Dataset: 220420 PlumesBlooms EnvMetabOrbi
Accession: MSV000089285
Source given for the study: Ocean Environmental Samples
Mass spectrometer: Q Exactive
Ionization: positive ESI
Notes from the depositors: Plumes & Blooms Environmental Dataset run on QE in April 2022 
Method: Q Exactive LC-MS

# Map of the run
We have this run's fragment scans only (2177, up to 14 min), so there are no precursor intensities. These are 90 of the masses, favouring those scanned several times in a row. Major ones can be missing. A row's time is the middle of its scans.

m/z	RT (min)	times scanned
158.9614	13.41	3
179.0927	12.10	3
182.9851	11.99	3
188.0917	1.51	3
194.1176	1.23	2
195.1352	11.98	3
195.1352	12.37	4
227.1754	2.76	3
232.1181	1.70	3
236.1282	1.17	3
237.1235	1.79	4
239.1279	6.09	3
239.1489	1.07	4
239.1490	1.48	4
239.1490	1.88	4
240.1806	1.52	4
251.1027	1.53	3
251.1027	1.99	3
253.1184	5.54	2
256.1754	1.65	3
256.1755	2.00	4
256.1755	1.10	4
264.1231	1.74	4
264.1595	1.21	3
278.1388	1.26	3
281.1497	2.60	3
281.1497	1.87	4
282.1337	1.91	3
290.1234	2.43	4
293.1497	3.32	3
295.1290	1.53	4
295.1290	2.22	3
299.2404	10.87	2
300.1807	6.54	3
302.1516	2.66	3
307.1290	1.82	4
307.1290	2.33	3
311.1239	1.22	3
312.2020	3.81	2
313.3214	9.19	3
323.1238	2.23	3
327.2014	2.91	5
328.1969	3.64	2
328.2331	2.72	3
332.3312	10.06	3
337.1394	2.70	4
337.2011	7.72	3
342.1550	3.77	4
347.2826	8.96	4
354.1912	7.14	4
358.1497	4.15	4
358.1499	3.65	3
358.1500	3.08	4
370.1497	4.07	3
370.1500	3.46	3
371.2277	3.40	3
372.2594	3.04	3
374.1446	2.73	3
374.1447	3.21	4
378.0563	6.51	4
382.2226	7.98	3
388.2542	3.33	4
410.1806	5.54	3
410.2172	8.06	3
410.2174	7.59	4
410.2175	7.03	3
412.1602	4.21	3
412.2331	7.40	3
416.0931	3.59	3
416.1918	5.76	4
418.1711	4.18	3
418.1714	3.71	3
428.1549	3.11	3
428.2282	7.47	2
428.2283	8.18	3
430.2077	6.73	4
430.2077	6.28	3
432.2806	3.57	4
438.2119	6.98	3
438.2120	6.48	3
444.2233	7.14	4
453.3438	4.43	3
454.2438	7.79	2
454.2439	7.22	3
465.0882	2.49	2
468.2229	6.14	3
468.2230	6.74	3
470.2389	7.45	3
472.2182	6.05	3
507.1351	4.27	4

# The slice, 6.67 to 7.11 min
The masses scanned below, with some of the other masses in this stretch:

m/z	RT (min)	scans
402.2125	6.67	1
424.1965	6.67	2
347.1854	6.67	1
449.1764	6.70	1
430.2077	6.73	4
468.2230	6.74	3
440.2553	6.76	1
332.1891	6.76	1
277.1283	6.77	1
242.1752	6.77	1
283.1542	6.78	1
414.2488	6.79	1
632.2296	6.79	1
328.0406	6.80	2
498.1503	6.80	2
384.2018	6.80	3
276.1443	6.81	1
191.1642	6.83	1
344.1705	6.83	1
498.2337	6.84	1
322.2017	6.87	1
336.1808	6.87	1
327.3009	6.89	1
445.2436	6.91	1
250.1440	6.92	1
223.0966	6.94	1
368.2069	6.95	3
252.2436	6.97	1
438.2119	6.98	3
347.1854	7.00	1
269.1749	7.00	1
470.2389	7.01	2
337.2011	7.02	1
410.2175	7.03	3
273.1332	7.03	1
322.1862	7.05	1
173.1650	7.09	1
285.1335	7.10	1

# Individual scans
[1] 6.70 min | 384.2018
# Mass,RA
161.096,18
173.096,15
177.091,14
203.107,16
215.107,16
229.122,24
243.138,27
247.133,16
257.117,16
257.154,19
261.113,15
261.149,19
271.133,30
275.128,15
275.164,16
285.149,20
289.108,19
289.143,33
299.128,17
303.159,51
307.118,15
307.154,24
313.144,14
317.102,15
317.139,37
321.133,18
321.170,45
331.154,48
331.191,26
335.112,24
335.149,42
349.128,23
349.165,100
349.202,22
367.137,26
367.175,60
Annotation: C19H30NO7+; most likely C19H26O7 as [M+NH4]+. No structure assigned. (p = 0.97).
Peak formulas, by exact mass:
  m/z 367.175 C19H27O7+ loss of NH3
  m/z 349.165 C19H25O6+ loss of H2O + NH3
  m/z 335.149 C18H23O6+
  m/z 331.154 C19H23O5+ loss of 2 H2O + NH3
  m/z 321.170 C18H25O5+ loss of CH5NO2
  m/z 321.133 C17H21O6+
  m/z 317.139 C18H21O5+
  m/z 313.144 C19H21O4+
  m/z 307.154 C17H23O5+ loss of C2H7NO2
  m/z 307.118 C16H19O6+
  m/z 303.159 C18H23O4+
  m/z 299.128 C18H19O4+
  m/z 289.143 C17H21O4+
  m/z 289.108 C16H17O5+
  m/z 285.149 C18H21O3+
  m/z 275.164 C17H23O3+ loss of C2H7NO4
  m/z 275.128 C16H19O4+
  m/z 271.133 C17H19O3+
  m/z 261.149 C16H21O3+ loss of C3H9NO4
  m/z 257.154 C17H21O2+
  m/z 257.117 C16H17O3+
  m/z 247.133 C15H19O3+ loss of C4H11NO4
  m/z 243.138 C16H19O2+
  m/z 203.107 C13H15O2+ loss of C6H15NO5
  m/z 177.091 C11H13O2+
  m/z 173.096 C12H13O+
  m/z 161.096 C11H13O+

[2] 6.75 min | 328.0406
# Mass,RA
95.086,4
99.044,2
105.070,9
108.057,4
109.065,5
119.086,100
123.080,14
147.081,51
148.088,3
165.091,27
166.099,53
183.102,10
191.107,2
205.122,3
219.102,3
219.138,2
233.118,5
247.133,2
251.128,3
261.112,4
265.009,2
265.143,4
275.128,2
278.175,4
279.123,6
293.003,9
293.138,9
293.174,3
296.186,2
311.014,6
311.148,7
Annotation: Small ions: 123.080 C8H11O+, 119.086 C9H11+, 109.065 C7H9O+, 105.070 C8H9+. Candidate ion formulas, none certain: C14H15ClNO4S+, score 0.42. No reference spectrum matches.

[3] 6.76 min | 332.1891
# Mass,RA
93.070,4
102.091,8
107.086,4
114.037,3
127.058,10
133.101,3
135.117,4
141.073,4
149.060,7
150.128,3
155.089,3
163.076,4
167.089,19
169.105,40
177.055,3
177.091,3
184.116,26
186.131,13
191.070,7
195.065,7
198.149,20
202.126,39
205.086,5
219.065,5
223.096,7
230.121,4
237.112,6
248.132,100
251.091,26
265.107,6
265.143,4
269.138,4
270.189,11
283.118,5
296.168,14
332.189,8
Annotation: C16H30NO4S+; most likely C16H29NO4S as [M+H]+. No structure assigned. (p = 0.89).
Peak formulas, by exact mass:
  m/z 332.189 precursor
  m/z 296.168 C16H26NO2S+ loss of 2 H2O
  m/z 270.189 C15H28NOS+ loss of CH2O3
  m/z 248.132 C11H22NO3S+ loss of C5H8O
  m/z 202.126 C10H20NOS+ loss of C6H10O3
  m/z 198.149 C11H20NO2+ loss of C5H10O2S
  m/z 186.131 C10H20NS+ loss of C6H10O4
  m/z 184.116 C10H18NS+ loss of C6H12O4
  m/z 169.105 C10H17S+ loss of C6H13NO4
  m/z 167.089 C10H15S+ loss of C6H15NO4
  m/z 149.060 C9H9O2+
  m/z 127.058 C7H11S+
  m/z 107.086 C8H11+
  m/z 102.091 C5H12NO+
  m/z 93.070 C7H9+

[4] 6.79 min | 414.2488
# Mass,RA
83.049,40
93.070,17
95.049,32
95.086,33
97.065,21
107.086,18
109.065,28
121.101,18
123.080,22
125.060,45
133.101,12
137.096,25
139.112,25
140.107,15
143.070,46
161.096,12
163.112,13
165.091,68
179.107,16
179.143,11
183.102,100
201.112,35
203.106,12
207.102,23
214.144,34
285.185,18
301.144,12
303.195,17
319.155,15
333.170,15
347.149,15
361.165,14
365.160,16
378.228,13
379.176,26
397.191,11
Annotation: C21H36NO7+; most likely C21H35NO7 as [M+H]+. No structure assigned. (p = 0.90).
Peak formulas, by exact mass:
  m/z 378.228 C21H32NO5+ loss of 2 H2O
  m/z 333.170 C19H25O5+
  m/z 319.155 C18H23O5+
  m/z 303.195 C19H27O3+
  m/z 301.144 C18H21O4+
  m/z 285.185 C19H25O2+
  m/z 214.144 C11H20NO3+
  m/z 207.102 C12H15O3+
  m/z 203.106 C13H15O2+
  m/z 201.112 C10H17O4+
  m/z 183.102 C10H15O3+
  m/z 179.143 C12H19O+
  m/z 179.107 C11H15O2+
  m/z 165.091 C10H13O2+
  m/z 163.112 C11H15O+
  m/z 161.096 C11H13O+
  m/z 143.070 C7H11O3+
  m/z 140.107 C8H14NO+
  m/z 139.112 C9H15O+
  m/z 137.096 C9H13O+
  m/z 133.101 C10H13+
  m/z 125.060 C7H9O2+
  m/z 123.080 C8H11O+
  m/z 121.101 C9H13+
  m/z 109.065 C7H9O+
  m/z 107.086 C8H11+
  m/z 97.065 C6H9O+
  m/z 95.086 C7H11+
  m/z 95.049 C6H7O+
  m/z 93.070 C7H9+
  m/z 83.049 C5H7O+

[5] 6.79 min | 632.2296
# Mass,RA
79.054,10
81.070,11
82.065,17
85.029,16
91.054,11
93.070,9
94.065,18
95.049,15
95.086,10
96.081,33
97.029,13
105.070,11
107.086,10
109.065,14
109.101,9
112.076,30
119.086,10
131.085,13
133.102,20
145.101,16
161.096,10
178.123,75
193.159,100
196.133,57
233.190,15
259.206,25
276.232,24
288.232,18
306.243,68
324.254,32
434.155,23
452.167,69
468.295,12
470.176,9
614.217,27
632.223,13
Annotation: Precursor loses C6H12O6 to 452.167. Small ions: 145.101 C11H13+, 133.102 C10H13+, 131.085 C10H11+, 119.086 C9H11+, 112.076 C6H10NO+, 109.101 C8H13+, 109.065 C7H9O+, 107.086 C8H11+, 105.070 C8H9+, 97.029 C5H5O2+, 96.081 C6H10N+, 95.086 C7H11+, 95.049 C6H7O+, 94.065 C6H8N+, 93.070 C7H9+, 91.054 C7H7+, 85.029 C4H5O2+, 82.065 C5H8N+, 81.070 C6H9+, 79.054 C6H7+. No confident formula. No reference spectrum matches.

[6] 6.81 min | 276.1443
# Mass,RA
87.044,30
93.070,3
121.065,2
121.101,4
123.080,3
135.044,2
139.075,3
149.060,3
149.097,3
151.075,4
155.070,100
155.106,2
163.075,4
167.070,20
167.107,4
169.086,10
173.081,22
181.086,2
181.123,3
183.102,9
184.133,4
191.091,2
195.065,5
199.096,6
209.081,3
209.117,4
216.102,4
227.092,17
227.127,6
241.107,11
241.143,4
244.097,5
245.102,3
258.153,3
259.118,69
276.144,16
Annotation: Composition C12H22NO6+; not identified further. (p = 1.00).
Peak formulas, by exact mass:
  m/z 276.144 precursor
  m/z 259.118 C12H19O6+ loss of NH3
  m/z 241.107 C12H17O5+ loss of H2O + NH3
  m/z 227.092 C11H15O5+
  m/z 199.096 C10H15O4+ loss of C2H7NO2
  m/z 195.065 C10H11O4+
  m/z 184.133 C10H18NO2+ loss of C2H4O4
  m/z 183.102 C10H15O3+ loss of C2H7NO3
  m/z 173.081 C8H13O4+ loss of C4H9NO2
  m/z 169.086 C9H13O3+ loss of C3H9NO3
  m/z 167.070 C9H11O3+
  m/z 163.075 C10H11O2+
  m/z 155.070 C8H11O3+ loss of C4H11NO3
  m/z 87.044 C4H7O2+ loss of C8H15NO4

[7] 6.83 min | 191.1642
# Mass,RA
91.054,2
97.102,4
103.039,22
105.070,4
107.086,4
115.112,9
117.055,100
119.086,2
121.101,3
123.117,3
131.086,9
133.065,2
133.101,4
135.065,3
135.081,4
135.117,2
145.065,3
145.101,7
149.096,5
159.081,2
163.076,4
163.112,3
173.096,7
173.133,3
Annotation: Best ion formula, uncertain: C10H23O3+. This scan alone may not settle the call. Much of the strong signal is not assigned to this ion.

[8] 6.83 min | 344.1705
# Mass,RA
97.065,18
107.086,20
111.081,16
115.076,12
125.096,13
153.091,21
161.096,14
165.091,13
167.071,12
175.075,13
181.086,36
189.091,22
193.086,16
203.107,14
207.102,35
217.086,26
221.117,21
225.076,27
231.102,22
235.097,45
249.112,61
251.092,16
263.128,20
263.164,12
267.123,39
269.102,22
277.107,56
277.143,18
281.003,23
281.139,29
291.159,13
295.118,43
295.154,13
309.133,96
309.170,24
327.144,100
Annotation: C16H26NO7+; most likely C16H22O7 as [M+NH4]+. No structure assigned. (p = 1.00).
Peak formulas, by exact mass:
  m/z 327.144 C16H23O7+ loss of NH3
  m/z 309.133 C16H21O6+ loss of H2O + NH3
  m/z 295.118 C15H19O6+
  m/z 281.139 C15H21O5+ loss of CH5NO2
  m/z 277.107 C15H17O5+
  m/z 269.102 C13H17O6+ loss of C3H9NO
  m/z 267.123 C14H19O5+ loss of C2H7NO2
  m/z 263.128 C15H19O4+
  m/z 251.092 C13H15O5+
  m/z 249.112 C14H17O4+
  m/z 235.097 C13H15O4+
  m/z 231.102 C14H15O3+
  m/z 225.076 C11H13O5+ loss of C5H13NO2
  m/z 221.117 C13H17O3+ loss of C3H9NO4
  m/z 217.086 C13H13O3+
  m/z 207.102 C12H15O3+ loss of C4H11NO4
  m/z 203.107 C13H15O2+
  m/z 193.086 C11H13O3+ loss of C5H13NO4
  m/z 189.091 C12H13O2+
  m/z 181.086 C10H13O3+ loss of C6H13NO4
  m/z 175.075 C11H11O2+
  m/z 167.071 C9H11O3+ loss of C7H15NO4
  m/z 165.091 C10H13O2+ loss of C6H13NO5
  m/z 161.096 C11H13O+ loss of C5H13NO6
  m/z 153.091 C9H13O2+ loss of C7H13NO5
  m/z 125.096 C8H13O+
  m/z 115.076 C6H11O2+
  m/z 111.081 C7H11O+
  m/z 107.086 C8H11+
  m/z 97.065 C6H9O+

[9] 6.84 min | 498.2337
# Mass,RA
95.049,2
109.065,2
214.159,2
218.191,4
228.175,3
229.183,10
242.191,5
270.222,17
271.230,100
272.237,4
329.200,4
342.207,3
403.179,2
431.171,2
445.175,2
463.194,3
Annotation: Composition C24H36NO10+; not identified further. This scan alone may not settle the call. (p = 0.93).
Peak formulas, by exact mass:
  m/z 272.237 C19H30N+
  m/z 271.230 C19H29N+•
  m/z 270.222 C19H28N+
  m/z 242.191 C17H24N+

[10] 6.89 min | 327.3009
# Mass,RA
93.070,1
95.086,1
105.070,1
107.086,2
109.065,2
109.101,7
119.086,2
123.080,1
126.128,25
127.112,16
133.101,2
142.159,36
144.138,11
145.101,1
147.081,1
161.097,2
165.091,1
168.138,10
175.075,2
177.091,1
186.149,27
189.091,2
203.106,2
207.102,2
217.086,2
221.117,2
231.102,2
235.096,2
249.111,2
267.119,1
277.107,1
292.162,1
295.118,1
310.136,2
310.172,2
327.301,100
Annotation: Best ion formula, uncertain: C19H39N2O2+. (p = 0.75).
Peak formulas, by exact mass:
  m/z 327.301 precursor
  m/z 186.149 C10H20NO2+ loss of C9H19N
  m/z 168.138 C10H18NO+ loss of C9H21NO
  m/z 161.097 C11H13O+
  m/z 147.081 C10H11O+
  m/z 144.138 C8H18NO+ loss of C11H21NO
  m/z 142.159 C9H20N+ loss of C10H19NO2
  m/z 133.101 C10H13+
  m/z 127.112 C8H15O+
  m/z 126.128 C8H16N+
  m/z 119.086 C9H11+
  m/z 109.101 C8H13+
  m/z 109.065 C7H9O+
  m/z 107.086 C8H11+

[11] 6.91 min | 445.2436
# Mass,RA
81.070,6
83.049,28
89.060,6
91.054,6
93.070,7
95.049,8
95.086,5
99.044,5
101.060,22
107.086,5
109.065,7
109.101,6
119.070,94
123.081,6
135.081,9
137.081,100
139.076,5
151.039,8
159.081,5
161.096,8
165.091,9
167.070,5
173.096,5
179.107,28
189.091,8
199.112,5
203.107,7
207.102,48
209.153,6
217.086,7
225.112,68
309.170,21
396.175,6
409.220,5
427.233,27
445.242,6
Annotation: Best ion formula, uncertain: C22H37O9+. (p = 0.85).
Peak formulas, by exact mass:
  m/z 445.242 precursor
  m/z 427.233 C22H35O8+ loss of H2O
  m/z 309.170 C17H25O5+ loss of C5H12O4
  m/z 225.112 C12H17O4+
  m/z 217.086 C13H13O3+
  m/z 209.153 C13H21O2+
  m/z 207.102 C12H15O3+
  m/z 203.107 C13H15O2+
  m/z 199.112 C14H15O+
  m/z 189.091 C12H13O2+
  m/z 179.107 C11H15O2+
  m/z 173.096 C12H13O+
  m/z 167.070 C9H11O3+
  m/z 165.091 C10H13O2+
  m/z 161.096 C11H13O+
  m/z 159.081 C11H11O+
  m/z 151.039 C8H7O3+
  m/z 139.076 C8H11O2+
  m/z 137.081 C5H13O4+
  m/z 135.081 C9H11O+
  m/z 123.081 C8H11O+
  m/z 119.070 C5H11O3+
  m/z 109.101 C8H13+
  m/z 109.065 C7H9O+
  m/z 107.086 C8H11+
  m/z 101.060 C5H9O2+
  m/z 99.044 C5H7O2+
  m/z 95.086 C7H11+
  m/z 95.049 C6H7O+
  m/z 93.070 C7H9+
  m/z 91.054 C7H7+
  m/z 89.060 C4H9O2+
  m/z 83.049 C5H7O+
  m/z 81.070 C6H9+

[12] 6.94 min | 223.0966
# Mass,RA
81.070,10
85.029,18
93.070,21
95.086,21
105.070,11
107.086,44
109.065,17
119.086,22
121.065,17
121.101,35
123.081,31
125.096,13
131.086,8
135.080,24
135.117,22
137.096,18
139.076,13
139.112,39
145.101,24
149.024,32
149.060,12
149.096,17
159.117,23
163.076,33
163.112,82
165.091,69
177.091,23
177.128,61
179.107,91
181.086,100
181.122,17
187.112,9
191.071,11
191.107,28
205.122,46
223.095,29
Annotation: C12H15O4+; most likely C12H14O4 as [M+H]+. No structure assigned. (p = 0.78).
Peak formulas, by exact mass:
  m/z 223.095 precursor
  m/z 191.071 C11H11O3+ loss of CH4O
  m/z 181.086 C10H13O3+ loss of C2H2O
  m/z 179.107 C11H15O2+ loss of CO2
  m/z 177.091 C11H13O2+ loss of CH2O2
  m/z 165.091 C10H13O2+ loss of C2H2O2
  m/z 163.076 C10H11O2+ loss of C2H4O2
  m/z 149.096 C10H13O+ loss of C2H2O3
  m/z 149.060 C9H9O2+ loss of C3H6O2
  m/z 149.024 C8H5O3+ loss of C4H10O
  m/z 145.101 C11H13+ loss of CH2O4
  m/z 139.112 C9H15O+ loss of C3O3
  m/z 139.076 C8H11O2+ loss of C4H4O2
  m/z 137.096 C9H13O+ loss of C3H2O3
  m/z 135.117 C10H15+ loss of C2O4
  m/z 135.080 C9H11O+ loss of C3H4O3
  m/z 131.086 C10H11+ loss of C2H4O4
  m/z 125.096 C8H13O+ loss of C4H2O3
  m/z 123.081 C8H11O+ loss of C4H4O3
  m/z 121.101 C9H13+ loss of C3H2O4
  m/z 121.065 C8H9O+ loss of C4H6O3
  m/z 119.086 C9H11+ loss of C3H4O4
  m/z 109.065 C7H9O+ loss of C5H6O3
  m/z 107.086 C8H11+ loss of C4H4O4
  m/z 105.070 C8H9+ loss of C4H6O4
  m/z 95.086 C7H11+ loss of C5H4O4
  m/z 93.070 C7H9+ loss of C5H6O4
  m/z 85.029 C4H5O2+ loss of C8H10O2
  m/z 81.070 C6H9+ loss of C6H6O4

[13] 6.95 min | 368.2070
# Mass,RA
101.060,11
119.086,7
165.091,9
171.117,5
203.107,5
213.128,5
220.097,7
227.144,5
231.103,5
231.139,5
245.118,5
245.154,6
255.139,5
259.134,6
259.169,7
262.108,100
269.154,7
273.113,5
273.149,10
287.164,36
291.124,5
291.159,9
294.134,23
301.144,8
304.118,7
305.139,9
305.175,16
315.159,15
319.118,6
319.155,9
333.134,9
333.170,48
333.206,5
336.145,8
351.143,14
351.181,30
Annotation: Composition C19H30NO6+; not identified further. (p = 1.00).
Peak formulas, by exact mass:
  m/z 351.181 C19H27O6+ loss of NH3
  m/z 333.170 C19H25O5+ loss of H2O + NH3
  m/z 319.155 C18H23O5+
  m/z 315.159 C19H23O4+ loss of 2 H2O + NH3
  m/z 305.175 C18H25O4+ loss of CH5NO2
  m/z 305.139 C17H21O5+
  m/z 301.144 C18H21O4+
  m/z 294.134 C15H20NO5+ loss of C4H10O
  m/z 291.159 C17H23O4+ loss of C2H7NO2
  m/z 291.124 C16H19O5+
  m/z 287.164 C18H23O3+
  m/z 273.149 C17H21O3+
  m/z 273.113 C16H17O4+
  m/z 269.154 C18H21O2+
  m/z 259.169 C17H23O2+ loss of C2H7NO4
  m/z 259.134 C16H19O3+
  m/z 255.139 C17H19O2+
  m/z 245.154 C16H21O2+ loss of C3H9NO4
  m/z 231.139 C15H19O2+ loss of C4H11NO4
  m/z 227.144 C16H19O+
  m/z 220.097 C12H14NO3+ loss of C7H16O3
  m/z 203.107 C13H15O2+ loss of C6H15NO4
  m/z 171.117 C13H15+ loss of C6H15NO6
  m/z 165.091 C10H13O2+
  m/z 119.086 C9H11+
  m/z 101.060 C5H9O2+

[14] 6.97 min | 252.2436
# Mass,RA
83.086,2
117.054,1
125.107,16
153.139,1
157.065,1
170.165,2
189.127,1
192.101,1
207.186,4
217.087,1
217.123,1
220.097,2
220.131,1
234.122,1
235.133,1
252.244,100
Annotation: C15H30N3+; most likely C15H29N3 as [M+H]+. No structure assigned. (p = 0.92). Class: Organonitrogen compounds.
Possible structures for C15H29N3 [M+H]+ (probability):
  2,3-dicyclohexyl-1,1-dimethylguanidine, CN(C)C(=NC1CCCCC1)NC1CCCCC1: 51%
  not listed: 49%
Peak formulas, by exact mass:
  m/z 252.244 precursor
  m/z 207.186 C13H23N2+ loss of C2H7N
  m/z 170.165 C9H20N3+ loss of C6H10
  m/z 153.139 C9H17N2+ loss of C6H13N
  m/z 125.107 C7H13N2+ loss of C8H17N
  m/z 83.086 C6H11+ loss of C9H19N3

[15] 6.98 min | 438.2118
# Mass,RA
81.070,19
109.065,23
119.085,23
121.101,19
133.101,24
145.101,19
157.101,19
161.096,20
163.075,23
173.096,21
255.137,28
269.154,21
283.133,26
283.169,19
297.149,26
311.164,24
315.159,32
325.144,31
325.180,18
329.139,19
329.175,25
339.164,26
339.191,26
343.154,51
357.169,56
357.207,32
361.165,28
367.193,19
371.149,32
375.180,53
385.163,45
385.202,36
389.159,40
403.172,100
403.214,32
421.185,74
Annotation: C22H32NO8+; most likely C22H28O8 as [M+NH4]+. No structure assigned. (p = 0.96).
Peak formulas, by exact mass:
  m/z 421.185 C22H29O8+ loss of NH3
  m/z 389.159 C21H25O7+
  m/z 375.180 C21H27O6+ loss of CH5NO2
  m/z 371.149 C21H23O6+
  m/z 361.165 C20H25O6+ loss of C2H7NO2
  m/z 357.169 C21H25O5+
  m/z 343.154 C20H23O5+
  m/z 329.175 C20H25O4+ loss of C2H7NO4
  m/z 329.139 C19H21O5+
  m/z 325.180 C21H25O3+
  m/z 325.144 C20H21O4+
  m/z 315.159 C19H23O4+ loss of C3H9NO4
  m/z 311.164 C20H23O3+
  m/z 297.149 C19H21O3+
  m/z 283.169 C19H23O2+ loss of C3H9NO6
  m/z 269.154 C18H21O2+ loss of C4H11NO6
  m/z 255.137 C17H19O2+ loss of C5H13NO6
  m/z 173.096 C12H13O+
  m/z 163.075 C10H11O2+
  m/z 161.096 C11H13O+
  m/z 157.101 C12H13+
  m/z 145.101 C11H13+
  m/z 133.101 C10H13+
  m/z 121.101 C9H13+
  m/z 119.085 C9H11+
  m/z 109.065 C7H9O+
  m/z 81.070 C6H9+

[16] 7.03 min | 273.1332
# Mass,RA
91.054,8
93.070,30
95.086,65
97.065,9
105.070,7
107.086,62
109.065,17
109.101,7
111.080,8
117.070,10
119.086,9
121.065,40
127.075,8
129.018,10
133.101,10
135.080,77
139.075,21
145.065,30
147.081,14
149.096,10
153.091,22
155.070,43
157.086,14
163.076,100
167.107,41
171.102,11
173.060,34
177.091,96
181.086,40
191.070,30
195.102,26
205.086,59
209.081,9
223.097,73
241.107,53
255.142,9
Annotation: Composition C13H21O6+; not identified further. (p = 1.00).
Peak formulas, by exact mass:
  m/z 241.107 C12H17O5+ loss of CH4O
  m/z 223.097 C12H15O4+
  m/z 209.081 C11H13O4+
  m/z 205.086 C12H13O3+
  m/z 195.102 C11H15O3+ loss of C2H6O3
  m/z 191.070 C11H11O3+
  m/z 181.086 C10H13O3+ loss of C3H8O3
  m/z 177.091 C11H13O2+
  m/z 173.060 C11H9O2+
  m/z 171.102 C9H15O3+ loss of C4H6O3
  m/z 167.107 C10H15O2+ loss of C3H6O4
  m/z 163.076 C10H11O2+
  m/z 157.086 C8H13O3+ loss of C5H8O3
  m/z 155.070 C8H11O3+ loss of C5H10O3
  m/z 153.091 C9H13O2+ loss of C4H8O4
  m/z 149.096 C10H13O+ loss of C3H8O5
  m/z 147.081 C10H11O+
  m/z 145.065 C10H9O+
  m/z 139.075 C8H11O2+ loss of C5H10O4
  m/z 135.080 C9H11O+ loss of C4H10O5
  m/z 133.101 C10H13+ loss of C3H8O6
  m/z 129.018 C5H5O4+ loss of C8H16O2
  m/z 127.075 C7H11O2+ loss of C6H10O4
  m/z 121.065 C8H9O+ loss of C5H12O5
  m/z 119.086 C9H11+ loss of C4H10O6
  m/z 117.070 C9H9+
  m/z 111.080 C7H11O+ loss of C6H10O5
  m/z 109.101 C8H13+ loss of C5H8O6
  m/z 109.065 C7H9O+ loss of C6H12O5
  m/z 107.086 C8H11+ loss of C5H10O6
  m/z 105.070 C8H9+ loss of C5H12O6
  m/z 97.065 C6H9O+ loss of C7H12O5
  m/z 95.086 C7H11+ loss of C6H10O6
  m/z 93.070 C7H9+ loss of C6H12O6
  m/z 91.054 C7H7+ loss of C6H14O6

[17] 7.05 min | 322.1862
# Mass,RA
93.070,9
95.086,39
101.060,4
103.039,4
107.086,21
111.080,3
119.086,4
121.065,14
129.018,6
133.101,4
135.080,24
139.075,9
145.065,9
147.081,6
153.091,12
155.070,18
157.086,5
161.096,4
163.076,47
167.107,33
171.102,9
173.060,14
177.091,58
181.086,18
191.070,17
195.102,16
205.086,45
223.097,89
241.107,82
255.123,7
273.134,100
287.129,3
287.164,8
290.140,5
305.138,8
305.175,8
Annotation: C14H28NO7+; most likely C14H24O7 as [M+NH4]+. No structure assigned. (p = 0.99).
Peak formulas, by exact mass:
  m/z 273.134 C13H21O6+
  m/z 255.123 C13H19O5+
  m/z 241.107 C12H17O5+
  m/z 223.097 C12H15O4+
  m/z 205.086 C12H13O3+
  m/z 195.102 C11H15O3+
  m/z 191.070 C11H11O3+
  m/z 177.091 C11H13O2+
  m/z 173.060 C11H9O2+
  m/z 171.102 C9H15O3+ loss of C5H13NO4
  m/z 167.107 C10H15O2+
  m/z 163.076 C10H11O2+
  m/z 161.096 C11H13O+
  m/z 157.086 C8H13O3+ loss of C6H15NO4
  m/z 155.070 C8H11O3+
  m/z 153.091 C9H13O2+
  m/z 147.081 C10H11O+
  m/z 145.065 C10H9O+
  m/z 139.075 C8H11O2+
  m/z 135.080 C9H11O+
  m/z 133.101 C10H13+
  m/z 129.018 C5H5O4+
  m/z 121.065 C8H9O+
  m/z 107.086 C8H11+
  m/z 95.086 C7H11+
  m/z 93.070 C7H9+

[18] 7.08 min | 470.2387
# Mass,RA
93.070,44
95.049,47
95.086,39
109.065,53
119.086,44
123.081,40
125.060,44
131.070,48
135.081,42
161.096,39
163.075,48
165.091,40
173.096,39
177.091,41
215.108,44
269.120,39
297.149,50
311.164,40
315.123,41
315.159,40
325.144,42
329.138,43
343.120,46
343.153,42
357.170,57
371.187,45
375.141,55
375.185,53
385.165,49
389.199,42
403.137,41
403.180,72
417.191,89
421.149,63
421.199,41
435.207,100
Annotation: C23H36NO9+; most likely C23H32O9 as [M+NH4]+. No structure assigned. (p = 0.92).
Peak formulas, by exact mass:
  m/z 417.191 C23H29O7+ loss of 2 H2O + NH3
  m/z 385.165 C22H25O6+
  m/z 357.170 C21H25O5+
  m/z 343.153 C20H23O5+
  m/z 325.144 C20H21O4+
  m/z 311.164 C20H23O3+
  m/z 215.108 C14H15O2+
  m/z 177.091 C11H13O2+
  m/z 173.096 C12H13O+
  m/z 165.091 C10H13O2+
  m/z 163.075 C10H11O2+
  m/z 161.096 C11H13O+
  m/z 135.081 C9H11O+
  m/z 131.070 C6H11O3+
  m/z 125.060 C7H9O2+
  m/z 123.081 C8H11O+
  m/z 119.086 C9H11+
  m/z 109.065 C7H9O+
  m/z 95.086 C7H11+
  m/z 95.049 C6H7O+
  m/z 93.070 C7H9+

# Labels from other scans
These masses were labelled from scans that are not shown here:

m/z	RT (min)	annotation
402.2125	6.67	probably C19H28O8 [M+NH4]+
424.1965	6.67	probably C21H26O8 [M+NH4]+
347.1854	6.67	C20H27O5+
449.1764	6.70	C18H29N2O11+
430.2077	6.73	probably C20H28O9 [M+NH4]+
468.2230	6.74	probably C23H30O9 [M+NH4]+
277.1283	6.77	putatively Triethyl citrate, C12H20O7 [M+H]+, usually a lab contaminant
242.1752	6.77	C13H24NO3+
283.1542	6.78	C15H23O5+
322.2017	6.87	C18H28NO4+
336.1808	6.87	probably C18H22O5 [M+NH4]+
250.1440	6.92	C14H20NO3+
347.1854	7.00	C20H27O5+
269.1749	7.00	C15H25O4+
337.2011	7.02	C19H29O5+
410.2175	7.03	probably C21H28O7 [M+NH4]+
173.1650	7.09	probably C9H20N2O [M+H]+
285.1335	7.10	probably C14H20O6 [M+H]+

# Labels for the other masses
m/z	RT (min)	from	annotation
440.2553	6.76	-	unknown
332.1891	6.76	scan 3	probably C16H29NO4S [M+H]+
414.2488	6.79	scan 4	probably C21H35NO7 [M+H]+
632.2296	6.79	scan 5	unknown
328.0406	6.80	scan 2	unknown
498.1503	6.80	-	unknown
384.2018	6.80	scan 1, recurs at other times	probably C19H26O7 [M+NH4]+ (perhaps background, or a peak's tail)
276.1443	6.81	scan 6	C12H22NO6+
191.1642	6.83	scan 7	tentatively C10H23O3+ (the spectrum may be mixed)
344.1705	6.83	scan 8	probably C16H22O7 [M+NH4]+
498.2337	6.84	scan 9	probably C24H36NO10+
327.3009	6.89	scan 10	tentatively C19H39N2O2+
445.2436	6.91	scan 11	tentatively C22H37O9+
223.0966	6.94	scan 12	probably C12H14O4 [M+H]+
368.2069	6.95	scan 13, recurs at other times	C19H30NO6+ (perhaps background, or a peak's tail)
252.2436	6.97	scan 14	probably C15H29N3 [M+H]+
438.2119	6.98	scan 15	probably C22H28O8 [M+NH4]+
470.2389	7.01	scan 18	probably C23H32O9 [M+NH4]+
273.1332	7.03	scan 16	C13H21O6+
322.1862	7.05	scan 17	probably C14H24O7 [M+NH4]+